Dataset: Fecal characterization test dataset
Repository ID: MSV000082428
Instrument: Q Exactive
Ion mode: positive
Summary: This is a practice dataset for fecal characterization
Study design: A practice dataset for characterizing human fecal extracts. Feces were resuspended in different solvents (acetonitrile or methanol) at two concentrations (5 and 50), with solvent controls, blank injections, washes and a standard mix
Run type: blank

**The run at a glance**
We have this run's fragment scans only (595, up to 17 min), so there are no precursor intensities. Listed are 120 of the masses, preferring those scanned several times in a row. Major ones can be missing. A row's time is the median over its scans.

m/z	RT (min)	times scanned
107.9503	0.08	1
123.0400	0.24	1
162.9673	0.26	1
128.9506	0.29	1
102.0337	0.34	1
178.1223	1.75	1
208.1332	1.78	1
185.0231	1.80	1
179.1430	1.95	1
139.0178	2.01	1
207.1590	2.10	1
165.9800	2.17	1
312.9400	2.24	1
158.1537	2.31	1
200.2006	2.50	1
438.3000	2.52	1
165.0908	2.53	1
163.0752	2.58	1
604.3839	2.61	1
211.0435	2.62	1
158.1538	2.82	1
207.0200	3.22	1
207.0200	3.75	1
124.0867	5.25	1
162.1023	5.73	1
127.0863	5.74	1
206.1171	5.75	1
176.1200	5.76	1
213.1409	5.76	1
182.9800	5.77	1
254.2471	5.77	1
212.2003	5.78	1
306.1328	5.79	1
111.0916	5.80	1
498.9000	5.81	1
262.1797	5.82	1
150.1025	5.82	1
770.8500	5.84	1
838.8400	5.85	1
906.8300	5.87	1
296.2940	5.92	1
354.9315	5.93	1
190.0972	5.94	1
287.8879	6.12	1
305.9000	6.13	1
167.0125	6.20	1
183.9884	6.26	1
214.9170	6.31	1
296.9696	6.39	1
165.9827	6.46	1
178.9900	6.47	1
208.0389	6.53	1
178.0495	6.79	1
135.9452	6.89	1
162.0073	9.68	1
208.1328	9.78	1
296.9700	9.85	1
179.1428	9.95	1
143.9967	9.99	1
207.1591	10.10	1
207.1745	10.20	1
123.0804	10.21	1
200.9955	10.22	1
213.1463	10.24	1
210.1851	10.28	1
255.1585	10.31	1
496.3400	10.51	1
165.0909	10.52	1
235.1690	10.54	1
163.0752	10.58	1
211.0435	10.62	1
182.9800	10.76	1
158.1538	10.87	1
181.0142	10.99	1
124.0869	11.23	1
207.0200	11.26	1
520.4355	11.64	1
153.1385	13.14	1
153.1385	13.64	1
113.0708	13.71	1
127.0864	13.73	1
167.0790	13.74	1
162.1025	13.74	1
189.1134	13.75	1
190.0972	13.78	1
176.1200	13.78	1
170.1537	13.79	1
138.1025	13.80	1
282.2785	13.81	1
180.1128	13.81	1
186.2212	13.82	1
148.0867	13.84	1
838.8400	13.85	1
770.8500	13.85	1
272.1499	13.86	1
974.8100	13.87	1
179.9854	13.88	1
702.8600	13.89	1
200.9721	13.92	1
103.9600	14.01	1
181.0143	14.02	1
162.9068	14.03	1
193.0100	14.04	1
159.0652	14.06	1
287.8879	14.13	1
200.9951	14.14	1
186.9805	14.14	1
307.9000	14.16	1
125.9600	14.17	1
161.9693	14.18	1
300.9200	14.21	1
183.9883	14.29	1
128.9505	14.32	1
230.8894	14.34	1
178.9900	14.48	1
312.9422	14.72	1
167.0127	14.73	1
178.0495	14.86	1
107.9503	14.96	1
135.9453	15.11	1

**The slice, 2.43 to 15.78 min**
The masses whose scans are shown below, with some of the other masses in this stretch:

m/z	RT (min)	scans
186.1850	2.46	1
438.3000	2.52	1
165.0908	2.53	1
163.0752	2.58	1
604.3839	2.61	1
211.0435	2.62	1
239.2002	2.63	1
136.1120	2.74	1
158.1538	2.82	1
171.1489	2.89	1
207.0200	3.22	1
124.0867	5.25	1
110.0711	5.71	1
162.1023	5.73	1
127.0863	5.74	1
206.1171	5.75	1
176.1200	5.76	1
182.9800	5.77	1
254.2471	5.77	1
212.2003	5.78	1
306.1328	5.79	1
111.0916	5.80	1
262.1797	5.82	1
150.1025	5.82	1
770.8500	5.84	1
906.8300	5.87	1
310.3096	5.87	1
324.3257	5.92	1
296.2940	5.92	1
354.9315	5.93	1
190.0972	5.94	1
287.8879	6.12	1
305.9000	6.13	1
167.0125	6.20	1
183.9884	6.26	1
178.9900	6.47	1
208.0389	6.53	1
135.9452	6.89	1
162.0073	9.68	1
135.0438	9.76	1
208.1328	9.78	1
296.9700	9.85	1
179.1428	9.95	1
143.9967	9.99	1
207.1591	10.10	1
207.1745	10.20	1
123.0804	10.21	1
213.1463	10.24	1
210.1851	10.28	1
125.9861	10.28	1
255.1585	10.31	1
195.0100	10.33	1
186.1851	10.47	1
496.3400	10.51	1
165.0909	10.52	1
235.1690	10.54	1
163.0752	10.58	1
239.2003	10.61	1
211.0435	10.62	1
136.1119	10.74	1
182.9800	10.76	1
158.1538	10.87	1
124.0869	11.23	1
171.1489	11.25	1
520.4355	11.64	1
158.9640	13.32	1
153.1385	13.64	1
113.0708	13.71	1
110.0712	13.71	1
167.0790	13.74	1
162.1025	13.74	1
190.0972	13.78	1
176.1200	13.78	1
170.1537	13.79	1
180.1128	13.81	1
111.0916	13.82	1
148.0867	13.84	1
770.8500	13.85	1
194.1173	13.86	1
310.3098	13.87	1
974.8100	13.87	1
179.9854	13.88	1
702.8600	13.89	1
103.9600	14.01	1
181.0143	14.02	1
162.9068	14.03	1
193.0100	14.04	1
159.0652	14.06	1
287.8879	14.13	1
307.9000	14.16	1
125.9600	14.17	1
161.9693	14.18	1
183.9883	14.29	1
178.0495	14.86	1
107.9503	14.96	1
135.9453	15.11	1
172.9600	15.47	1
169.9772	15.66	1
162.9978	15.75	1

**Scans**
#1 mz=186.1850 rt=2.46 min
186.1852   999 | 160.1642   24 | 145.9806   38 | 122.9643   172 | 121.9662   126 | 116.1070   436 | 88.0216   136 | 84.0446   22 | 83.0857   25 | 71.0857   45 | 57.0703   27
Likely formula C11H23NO ([M+H]+, ion C11H24NO+). (p = 0.98).
Ranked candidates for C11H23NO [M+H]+:
  CCC(C)CNC(=O)C(C)C(C)C (in silico), p=0.10
  N-[(2S)-2-methylbutyl]hexanamide, CCCCCC(=O)NCC(C)CC, p=0.06
  3-methyl-N-(2-methylbutyl)pentanamide, CCC(C)CNC(=O)CC(C)CC, p=0.06
  N-pentylhexanamide, CCCCCNC(=O)CCCCC, p=0.04
  none of these, p=0.74
Peak assignments:
  57.0703 C4H9+
  71.0857 C5H11+
  83.0857 C6H11+
  116.1070 C6H14NO+ (C5H10 lost)
  186.1852 C11H24NO+ (precursor)

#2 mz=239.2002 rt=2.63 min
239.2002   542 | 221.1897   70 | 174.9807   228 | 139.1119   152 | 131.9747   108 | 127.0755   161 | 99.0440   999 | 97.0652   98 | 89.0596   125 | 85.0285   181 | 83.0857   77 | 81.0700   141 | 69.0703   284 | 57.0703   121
Composition C15H27O2+; not identified further. (p = 1.00).
Peak assignments:
  57.0703 C4H9+
  69.0703 C5H9+
  81.0700 C6H9+
  83.0857 C6H11+
  85.0285 C4H5O2+
  97.0652 C6H9O+
  99.0440 C5H7O2+
  127.0755 C7H11O2+
  139.1119 C9H15O+
  221.1897 C15H25O+ (H2O lost)
  239.2002 C15H27O2+ (precursor)

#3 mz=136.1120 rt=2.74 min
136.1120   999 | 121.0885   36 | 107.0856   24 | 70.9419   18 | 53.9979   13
Composition C9H14N+; not identified further. (p = 1.00).
Peak assignments:
  107.0856 C8H11+ (CH3N lost)
  121.0885 C8H11N+•
  136.1120 C9H14N+ (precursor)

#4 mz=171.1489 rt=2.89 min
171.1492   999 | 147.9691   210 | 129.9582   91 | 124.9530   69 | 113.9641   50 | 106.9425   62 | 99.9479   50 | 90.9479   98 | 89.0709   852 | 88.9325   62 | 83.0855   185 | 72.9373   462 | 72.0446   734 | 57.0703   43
Likely formula C9H18N2O ([M+H]+, ion C9H19N2O+). (p = 0.96).
Ranked candidates for C9H18N2O [M+H]+:
  3-Cyclohexyl-1,1-dimethylurea, CN(C)C(=O)NC1CCCCC1, p=0.34
  none of these, p=0.66
Peak assignments:
  57.0703 C4H9+
  72.0446 C3H6NO+ (C6H13N lost)
  83.0855 C6H11+ (C3H8N2O lost)
  89.0709 C3H9N2O+ (C6H10 lost)
  171.1492 C9H19N2O+ (precursor)

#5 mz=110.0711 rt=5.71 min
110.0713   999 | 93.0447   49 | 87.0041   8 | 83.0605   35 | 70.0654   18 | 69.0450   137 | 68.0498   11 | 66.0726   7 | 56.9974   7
Composition C5H8N3+; not identified further. (p = 1.00).
Peak assignments:
  68.0498 C4H6N+ (CH2N2 lost)
  69.0450 C3H5N2+ (C2H3N lost)
  70.0654 C4H8N+ (CN2 lost)
  83.0605 C4H7N2+ (HCN lost)
  93.0447 C5H5N2+ (NH3 lost)
  110.0713 C5H8N3+ (precursor)

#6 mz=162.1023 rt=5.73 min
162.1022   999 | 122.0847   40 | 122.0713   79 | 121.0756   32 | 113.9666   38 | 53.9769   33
Composition C9H12N3+; not identified further. (p = 0.93).
Peak assignments:
  121.0756 C7H9N2+ (C2H3N lost)
  122.0713 C6H8N3+ (C3H4 lost)
  122.0847 C7H10N2+•
  162.1022 C9H12N3+ (precursor)

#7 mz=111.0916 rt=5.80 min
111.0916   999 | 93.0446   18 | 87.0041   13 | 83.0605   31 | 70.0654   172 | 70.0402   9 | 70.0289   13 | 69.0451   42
Composition C6H11N2+; not identified further. (p = 1.00).
Peak assignments:
  69.0451 C3H5N2+ (C3H6 lost)
  70.0654 C4H8N+ (C2H3N lost)
  83.0605 C4H7N2+ (C2H4 lost)
  111.0916 C6H11N2+ (precursor)

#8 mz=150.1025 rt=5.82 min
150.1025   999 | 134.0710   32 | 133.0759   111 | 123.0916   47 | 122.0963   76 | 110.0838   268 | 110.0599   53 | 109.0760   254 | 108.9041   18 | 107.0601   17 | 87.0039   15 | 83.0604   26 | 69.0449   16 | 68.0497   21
Composition C8H12N3+; not identified further. (p = 1.00).
Peak assignments:
  68.0497 C4H6N+ (C4H6N2 lost)
  69.0449 C3H5N2+ (C5H7N lost)
  83.0604 C4H7N2+ (C4H5N lost)
  107.0601 C6H7N2+ (C2H5N lost)
  109.0760 C6H9N2+ (C2H3N lost)
  123.0916 C7H11N2+ (HCN lost)
  133.0759 C8H9N2+ (NH3 lost)
  134.0710 C7H8N3+ (CH4 lost)
  150.1025 C8H12N3+ (precursor)

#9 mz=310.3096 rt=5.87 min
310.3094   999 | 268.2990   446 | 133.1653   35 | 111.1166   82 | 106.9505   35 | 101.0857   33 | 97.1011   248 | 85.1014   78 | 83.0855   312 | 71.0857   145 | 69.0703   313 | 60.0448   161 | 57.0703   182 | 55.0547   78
Composition C20H40NO+; not identified further. (p = 1.00).
Peak assignments:
  55.0547 C4H7+
  57.0703 C4H9+
  60.0448 C2H6NO+
  69.0703 C5H9+
  71.0857 C5H11+
  83.0855 C6H11+
  85.1014 C6H13+
  97.1011 C7H13+
  111.1166 C8H15+
  268.2990 C18H38N+ (C2H2O lost)
  310.3094 C20H40NO+ (precursor)

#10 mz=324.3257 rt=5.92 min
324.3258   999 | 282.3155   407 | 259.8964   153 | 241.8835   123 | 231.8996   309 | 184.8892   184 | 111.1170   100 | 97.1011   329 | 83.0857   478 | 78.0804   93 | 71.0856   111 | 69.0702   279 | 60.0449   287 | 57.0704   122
Composition C21H42NO+; not identified further. (p = 1.00).
Peak assignments:
  57.0704 C4H9+
  60.0449 C2H6NO+
  69.0702 C5H9+
  71.0856 C5H11+
  83.0857 C6H11+
  97.1011 C7H13+
  111.1170 C8H15+
  282.3155 C19H40N+ (C2H2O lost)
  324.3258 C21H42NO+ (precursor)

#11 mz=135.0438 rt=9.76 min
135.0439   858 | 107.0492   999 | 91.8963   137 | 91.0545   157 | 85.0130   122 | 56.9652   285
Composition C8H7O2+; not identified further. (p = 1.00).
Peak assignments:
  91.0545 C7H7+ (CO2 lost)
  107.0492 C7H7O+ (CO lost)
  135.0439 C8H7O2+ (precursor)

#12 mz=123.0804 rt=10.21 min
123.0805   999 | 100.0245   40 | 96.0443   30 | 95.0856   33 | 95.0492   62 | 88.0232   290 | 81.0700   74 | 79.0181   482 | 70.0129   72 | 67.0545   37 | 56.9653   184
Likely formula C8H10O ([M+H]+, ion C8H11O+). (p = 0.98).
Peak assignments:
  67.0545 C5H7+ (C3H4O lost)
  79.0181 C5H3O+ (C3H8 lost)
  81.0700 C6H9+ (C2H2O lost)
  95.0492 C6H7O+ (C2H4 lost)
  95.0856 C7H11+ (CO lost)
  123.0805 C8H11O+ (precursor)

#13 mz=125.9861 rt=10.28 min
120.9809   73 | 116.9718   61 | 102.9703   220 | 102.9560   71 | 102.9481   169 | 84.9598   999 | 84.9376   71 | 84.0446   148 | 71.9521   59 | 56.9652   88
Likely inorganic or metal-containing ion. (p = 0.80)

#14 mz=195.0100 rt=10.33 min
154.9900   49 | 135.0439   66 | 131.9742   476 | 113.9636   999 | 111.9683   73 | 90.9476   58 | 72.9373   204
Likely inorganic or metal-containing ion. (p = 0.80)

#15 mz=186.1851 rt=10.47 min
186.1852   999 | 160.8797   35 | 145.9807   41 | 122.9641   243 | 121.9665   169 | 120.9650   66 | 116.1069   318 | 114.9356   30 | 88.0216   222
Composition C11H24NO+; not identified further. This scan alone may not settle the call.

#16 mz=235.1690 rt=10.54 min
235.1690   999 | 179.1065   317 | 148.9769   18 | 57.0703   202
Likely formula C15H22O2 ([M+H]+, ion C15H23O2+). (p = 0.93).
Ranked candidates for C15H22O2 [M+H]+:
  3,5-Ditert-butyl-4-hydroxybenzaldehyde, CC(C)(C)c1cc(C=O)cc(C(C)(C)C)c1O, p=0.43
  3,5-Di-tert-butylsalicylaldehyde, CC(C)(C)c1cc(C=O)c(O)c(C(C)(C)C)c1, p=0.06
  none of these, p=0.51
Peak assignments:
  57.0703 C4H9+
  179.1065 C11H15O2+ (C4H8 lost)
  235.1690 C15H23O2+ (precursor)

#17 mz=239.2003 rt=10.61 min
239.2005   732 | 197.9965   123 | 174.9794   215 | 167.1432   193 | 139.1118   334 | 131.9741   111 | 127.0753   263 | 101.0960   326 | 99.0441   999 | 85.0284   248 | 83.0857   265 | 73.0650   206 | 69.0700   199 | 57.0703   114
Composition C15H27O2+; not identified further. (p = 1.00).
Peak assignments:
  57.0703 C4H9+
  69.0700 C5H9+
  73.0650 C4H9O+
  83.0857 C6H11+
  85.0284 C4H5O2+
  99.0441 C5H7O2+
  101.0960 C6H13O+
  127.0753 C7H11O2+
  139.1118 C9H15O+
  167.1432 C11H19O+ (C4H8O lost)
  239.2005 C15H27O2+ (precursor)

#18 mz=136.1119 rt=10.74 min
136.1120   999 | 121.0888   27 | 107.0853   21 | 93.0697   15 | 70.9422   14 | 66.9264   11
Composition C9H14N+; not identified further. (p = 1.00).
Peak assignments:
  93.0697 C7H9+ (C2H5N lost)
  107.0853 C8H11+ (CH3N lost)
  121.0888 C8H11N+•
  136.1120 C9H14N+ (precursor)

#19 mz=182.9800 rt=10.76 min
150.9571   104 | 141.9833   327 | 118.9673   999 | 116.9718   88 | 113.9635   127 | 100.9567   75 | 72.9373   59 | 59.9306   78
Likely inorganic or metal-containing ion. (p = 0.80)

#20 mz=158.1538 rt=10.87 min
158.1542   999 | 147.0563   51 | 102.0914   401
Likely formula C9H19NO ([M+H]+, ion C9H20NO+). This scan alone may not settle the call. (p = 0.84).
Ranked candidates for C9H19NO [M+H]+:
  N-tert-butyl-2,2-dimethylpropanamide, CC(C)(C)NC(=O)C(C)(C)C, p=0.08
  1-(tert-butylamino)pentan-2-one, CCCC(=O)CNC(C)(C)C, p=0.04
  3-(tert-butylamino)pentan-2-one, CCC(NC(C)(C)C)C(C)=O, p=0.04
  none of these, p=0.84
Peak assignments:
  102.0914 C5H12NO+ (C4H8 lost)
  158.1542 C9H20NO+ (precursor)

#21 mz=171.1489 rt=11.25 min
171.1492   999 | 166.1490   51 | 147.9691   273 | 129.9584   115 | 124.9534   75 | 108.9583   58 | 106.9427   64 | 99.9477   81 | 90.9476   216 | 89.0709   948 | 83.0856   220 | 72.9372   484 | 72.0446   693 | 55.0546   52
Likely formula C9H18N2O ([M+H]+, ion C9H19N2O+). (p = 0.96).
Ranked candidates for C9H18N2O [M+H]+:
  3-Cyclohexyl-1,1-dimethylurea, CN(C)C(=O)NC1CCCCC1, p=0.28
  none of these, p=0.72
Peak assignments:
  55.0546 C4H7+
  72.0446 C3H6NO+ (C6H13N lost)
  83.0856 C6H11+ (C3H8N2O lost)
  89.0709 C3H9N2O+ (C6H10 lost)
  171.1492 C9H19N2O+ (precursor)

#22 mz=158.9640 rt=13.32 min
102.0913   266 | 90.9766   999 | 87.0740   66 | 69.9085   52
Likely salt cluster ion. (p = 0.65)

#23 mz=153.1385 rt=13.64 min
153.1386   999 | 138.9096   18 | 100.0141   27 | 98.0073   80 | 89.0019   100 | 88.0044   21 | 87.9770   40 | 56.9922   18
Tentative composition C9H17N2+. This ion alone may not settle the call.

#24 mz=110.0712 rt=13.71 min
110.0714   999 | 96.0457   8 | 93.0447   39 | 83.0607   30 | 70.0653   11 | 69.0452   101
Composition C5H8N3+; not identified further. (p = 1.00).
Peak assignments:
  69.0452 C3H5N2+ (C2H3N lost)
  70.0653 C4H8N+ (CN2 lost)
  83.0607 C4H7N2+ (HCN lost)
  93.0447 C5H5N2+ (NH3 lost)
  110.0714 C5H8N3+ (precursor)

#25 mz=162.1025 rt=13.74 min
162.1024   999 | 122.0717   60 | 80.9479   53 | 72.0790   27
Likely formula C9H11N3 ([M+H]+, ion C9H12N3+).

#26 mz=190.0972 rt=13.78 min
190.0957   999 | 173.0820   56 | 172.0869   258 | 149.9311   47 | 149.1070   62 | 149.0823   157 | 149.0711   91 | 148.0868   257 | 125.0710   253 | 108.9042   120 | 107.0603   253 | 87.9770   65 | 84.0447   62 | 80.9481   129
Composition C10H12N3O+; not identified further. (p = 1.00).
Peak assignments:
  84.0447 C4H6NO+
  107.0603 C6H7N2+ (C4H5NO lost)
  125.0710 C6H9N2O+ (C4H3N lost)
  148.0868 C8H10N3+ (C2H2O lost)
  149.0711 C8H9N2O+ (C2H3N lost)
  172.0869 C10H10N3+ (H2O lost)
  190.0957 C10H12N3O+ (precursor)

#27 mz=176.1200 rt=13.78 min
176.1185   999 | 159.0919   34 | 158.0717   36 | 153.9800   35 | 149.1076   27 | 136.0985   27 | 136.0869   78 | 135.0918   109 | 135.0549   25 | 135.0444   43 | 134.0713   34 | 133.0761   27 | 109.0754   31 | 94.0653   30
Composition C10H14N3+; not identified further. (p = 0.92).
Peak assignments:
  94.0653 C6H8N+ (C4H6N2 lost)
  109.0754 C6H9N2+ (C4H5N lost)
  133.0761 C8H9N2+ (C2H5N lost)
  134.0713 C7H8N3+ (C3H6 lost)
  135.0918 C8H11N2+ (C2H3N lost)
  136.0869 C7H10N3+ (C3H4 lost)
  136.0985 C8H12N2+•
  149.1076 C9H13N2+ (HCN lost)
  159.0919 C10H11N2+ (NH3 lost)
  176.1185 C10H14N3+ (precursor)

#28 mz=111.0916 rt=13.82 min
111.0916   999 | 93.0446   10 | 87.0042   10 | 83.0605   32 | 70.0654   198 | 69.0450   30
Composition C6H11N2+; not identified further. (p = 1.00).
Peak assignments:
  69.0450 C3H5N2+ (C3H6 lost)
  70.0654 C4H8N+ (C2H3N lost)
  83.0605 C4H7N2+ (C2H4 lost)
  111.0916 C6H11N2+ (precursor)

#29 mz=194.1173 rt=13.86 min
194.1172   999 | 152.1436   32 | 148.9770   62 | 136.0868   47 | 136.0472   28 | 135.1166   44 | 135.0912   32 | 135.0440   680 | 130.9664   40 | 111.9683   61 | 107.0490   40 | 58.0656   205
Composition C11H16NO2+; not identified further. This scan alone may not settle the call. (p = 0.98).
Ranked candidates for C11H16NO2 [M]+:
  (4-carboxyphenyl)methyl-trimethylazanium, C[N+](C)(C)Cc1ccc(C(=O)O)cc1, p=0.34
  none of these, p=0.66
Peak assignments:
  58.0656 C3H8N+
  107.0490 C7H7O+ (C4H9NO lost)
  135.0440 C8H7O2+ (C3H9N lost)
  135.1166 C10H15+ (CHNO2 lost)
  194.1172 C11H16NO2+ (precursor)

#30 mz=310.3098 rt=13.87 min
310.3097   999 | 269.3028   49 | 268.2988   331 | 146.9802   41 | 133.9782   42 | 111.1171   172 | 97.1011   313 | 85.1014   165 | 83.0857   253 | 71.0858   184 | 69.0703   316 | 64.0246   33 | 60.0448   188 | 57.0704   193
Composition C20H40NO+; not identified further. (p = 1.00).
Peak assignments:
  57.0704 C4H9+
  60.0448 C2H6NO+
  69.0703 C5H9+
  71.0858 C5H11+
  83.0857 C6H11+
  85.1014 C6H13+
  97.1011 C7H13+
  111.1171 C8H15+
  268.2988 C18H38N+ (C2H2O lost)
  310.3097 C20H40NO+ (precursor)

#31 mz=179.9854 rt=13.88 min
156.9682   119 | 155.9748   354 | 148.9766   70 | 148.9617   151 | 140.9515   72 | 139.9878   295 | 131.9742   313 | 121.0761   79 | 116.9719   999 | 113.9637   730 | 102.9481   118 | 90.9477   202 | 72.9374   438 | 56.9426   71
Likely inorganic or metal-containing ion. (p = 0.80)

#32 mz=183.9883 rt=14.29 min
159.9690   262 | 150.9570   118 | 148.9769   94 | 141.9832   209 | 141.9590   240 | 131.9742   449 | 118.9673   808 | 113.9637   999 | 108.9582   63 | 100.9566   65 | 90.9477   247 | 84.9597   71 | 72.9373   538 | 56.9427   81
Likely inorganic or metal-containing ion. (p = 0.80)

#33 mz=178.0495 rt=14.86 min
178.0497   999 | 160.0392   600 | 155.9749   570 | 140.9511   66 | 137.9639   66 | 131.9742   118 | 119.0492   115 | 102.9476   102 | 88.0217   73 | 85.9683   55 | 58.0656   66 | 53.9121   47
Composition C9H8NO3+; not identified further.

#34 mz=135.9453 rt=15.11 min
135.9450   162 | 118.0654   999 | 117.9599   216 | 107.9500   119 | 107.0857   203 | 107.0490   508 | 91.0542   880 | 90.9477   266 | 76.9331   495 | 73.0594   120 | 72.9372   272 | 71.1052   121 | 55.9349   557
Likely inorganic or metal-containing ion. (p = 0.80)

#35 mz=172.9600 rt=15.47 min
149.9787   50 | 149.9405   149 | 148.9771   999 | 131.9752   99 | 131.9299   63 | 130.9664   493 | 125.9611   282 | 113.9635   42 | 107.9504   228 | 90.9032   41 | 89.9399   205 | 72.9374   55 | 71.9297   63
Likely inorganic or metal-containing ion. (p = 0.80)

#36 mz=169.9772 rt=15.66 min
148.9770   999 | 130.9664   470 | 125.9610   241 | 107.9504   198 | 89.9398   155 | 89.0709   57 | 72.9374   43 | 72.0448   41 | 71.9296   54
Likely inorganic or metal-containing ion. (p = 0.80)

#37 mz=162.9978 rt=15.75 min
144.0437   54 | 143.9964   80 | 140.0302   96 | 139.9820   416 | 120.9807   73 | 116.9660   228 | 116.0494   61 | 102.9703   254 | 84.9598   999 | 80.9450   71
Likely inorganic or metal-containing ion. (p = 0.80)

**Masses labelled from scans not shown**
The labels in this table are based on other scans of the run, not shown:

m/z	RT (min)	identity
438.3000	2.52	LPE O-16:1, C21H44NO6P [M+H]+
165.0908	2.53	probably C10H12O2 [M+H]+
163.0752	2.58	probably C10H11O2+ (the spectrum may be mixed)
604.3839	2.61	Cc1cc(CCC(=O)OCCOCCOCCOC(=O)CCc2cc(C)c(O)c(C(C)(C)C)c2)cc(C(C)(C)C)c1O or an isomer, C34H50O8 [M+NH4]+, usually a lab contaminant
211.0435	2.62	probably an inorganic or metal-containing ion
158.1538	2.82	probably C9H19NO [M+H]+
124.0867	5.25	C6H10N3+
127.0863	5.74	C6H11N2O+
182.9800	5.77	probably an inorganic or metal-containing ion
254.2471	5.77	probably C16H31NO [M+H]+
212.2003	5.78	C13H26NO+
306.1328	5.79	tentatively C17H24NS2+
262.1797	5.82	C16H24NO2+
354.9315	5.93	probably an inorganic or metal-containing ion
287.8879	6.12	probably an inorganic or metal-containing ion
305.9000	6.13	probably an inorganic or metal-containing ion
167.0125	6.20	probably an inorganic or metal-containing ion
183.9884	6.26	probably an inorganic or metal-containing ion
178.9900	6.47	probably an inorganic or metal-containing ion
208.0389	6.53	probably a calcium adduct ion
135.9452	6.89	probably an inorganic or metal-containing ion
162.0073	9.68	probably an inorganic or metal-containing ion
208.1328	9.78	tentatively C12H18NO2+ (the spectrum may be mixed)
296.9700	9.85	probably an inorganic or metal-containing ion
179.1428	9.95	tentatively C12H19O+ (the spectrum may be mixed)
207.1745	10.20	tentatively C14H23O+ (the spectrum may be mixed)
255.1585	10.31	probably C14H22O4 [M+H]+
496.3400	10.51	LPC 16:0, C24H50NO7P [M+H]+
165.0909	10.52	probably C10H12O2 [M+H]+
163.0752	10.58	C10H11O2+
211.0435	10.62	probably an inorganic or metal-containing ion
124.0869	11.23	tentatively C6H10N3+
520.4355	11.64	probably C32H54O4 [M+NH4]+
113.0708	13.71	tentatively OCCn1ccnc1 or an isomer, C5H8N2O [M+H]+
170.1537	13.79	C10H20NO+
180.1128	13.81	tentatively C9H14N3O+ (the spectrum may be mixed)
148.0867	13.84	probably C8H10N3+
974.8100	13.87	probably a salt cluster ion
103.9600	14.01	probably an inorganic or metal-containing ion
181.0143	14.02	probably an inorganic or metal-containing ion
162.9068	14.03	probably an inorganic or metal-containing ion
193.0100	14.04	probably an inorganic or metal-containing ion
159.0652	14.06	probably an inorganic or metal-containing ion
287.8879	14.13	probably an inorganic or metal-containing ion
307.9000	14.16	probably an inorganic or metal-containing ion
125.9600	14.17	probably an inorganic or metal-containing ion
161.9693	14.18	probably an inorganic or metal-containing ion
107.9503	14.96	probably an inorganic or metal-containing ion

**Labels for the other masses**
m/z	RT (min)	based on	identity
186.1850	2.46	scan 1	probably C11H23NO [M+H]+
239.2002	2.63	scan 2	C15H27O2+
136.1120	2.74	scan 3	C9H14N+
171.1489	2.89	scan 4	probably C9H18N2O [M+H]+
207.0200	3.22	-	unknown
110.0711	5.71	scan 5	C5H8N3+
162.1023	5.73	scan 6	C9H12N3+
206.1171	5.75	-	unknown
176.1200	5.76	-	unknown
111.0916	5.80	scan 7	C6H11N2+
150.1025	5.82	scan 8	C8H12N3+
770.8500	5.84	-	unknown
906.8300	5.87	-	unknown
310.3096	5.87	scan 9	C20H40NO+
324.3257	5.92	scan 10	C21H42NO+
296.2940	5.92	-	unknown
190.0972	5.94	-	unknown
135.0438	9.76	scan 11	C8H7O2+
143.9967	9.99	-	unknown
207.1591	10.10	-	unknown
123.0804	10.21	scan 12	probably C8H10O [M+H]+
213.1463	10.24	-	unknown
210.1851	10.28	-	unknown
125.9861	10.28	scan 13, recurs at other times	probably an inorganic or metal-containing ion (perhaps background, or a peak's tail)
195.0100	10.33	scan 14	probably an inorganic or metal-containing ion
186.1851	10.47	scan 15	probably C11H24NO+
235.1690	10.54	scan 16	probably C15H22O2 [M+H]+
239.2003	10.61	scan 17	C15H27O2+
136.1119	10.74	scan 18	C9H14N+
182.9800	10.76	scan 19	probably an inorganic or metal-containing ion
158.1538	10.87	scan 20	probably C9H19NO [M+H]+
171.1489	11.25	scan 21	probably C9H18N2O [M+H]+
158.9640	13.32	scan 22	probably a salt cluster ion
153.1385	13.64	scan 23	tentatively C9H17N2+
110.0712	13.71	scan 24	C5H8N3+
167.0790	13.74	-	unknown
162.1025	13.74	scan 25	probably C9H11N3 [M+H]+
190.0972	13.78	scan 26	C10H12N3O+
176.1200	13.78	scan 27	C10H14N3+
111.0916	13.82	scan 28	C6H11N2+
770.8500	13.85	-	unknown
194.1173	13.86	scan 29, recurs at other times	probably C11H16NO2+ (perhaps background, or a peak's tail)
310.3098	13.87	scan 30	C20H40NO+
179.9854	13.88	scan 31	probably an inorganic or metal-containing ion
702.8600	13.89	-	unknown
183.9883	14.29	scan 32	probably an inorganic or metal-containing ion
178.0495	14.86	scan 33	probably C9H8NO3+
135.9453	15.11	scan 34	probably an inorganic or metal-containing ion
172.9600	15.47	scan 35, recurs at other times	probably an inorganic or metal-containing ion (perhaps background, or a peak's tail)
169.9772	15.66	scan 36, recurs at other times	probably an inorganic or metal-containing ion (perhaps background, or a peak's tail)
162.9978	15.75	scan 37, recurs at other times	probably an inorganic or metal-containing ion (perhaps background, or a peak's tail)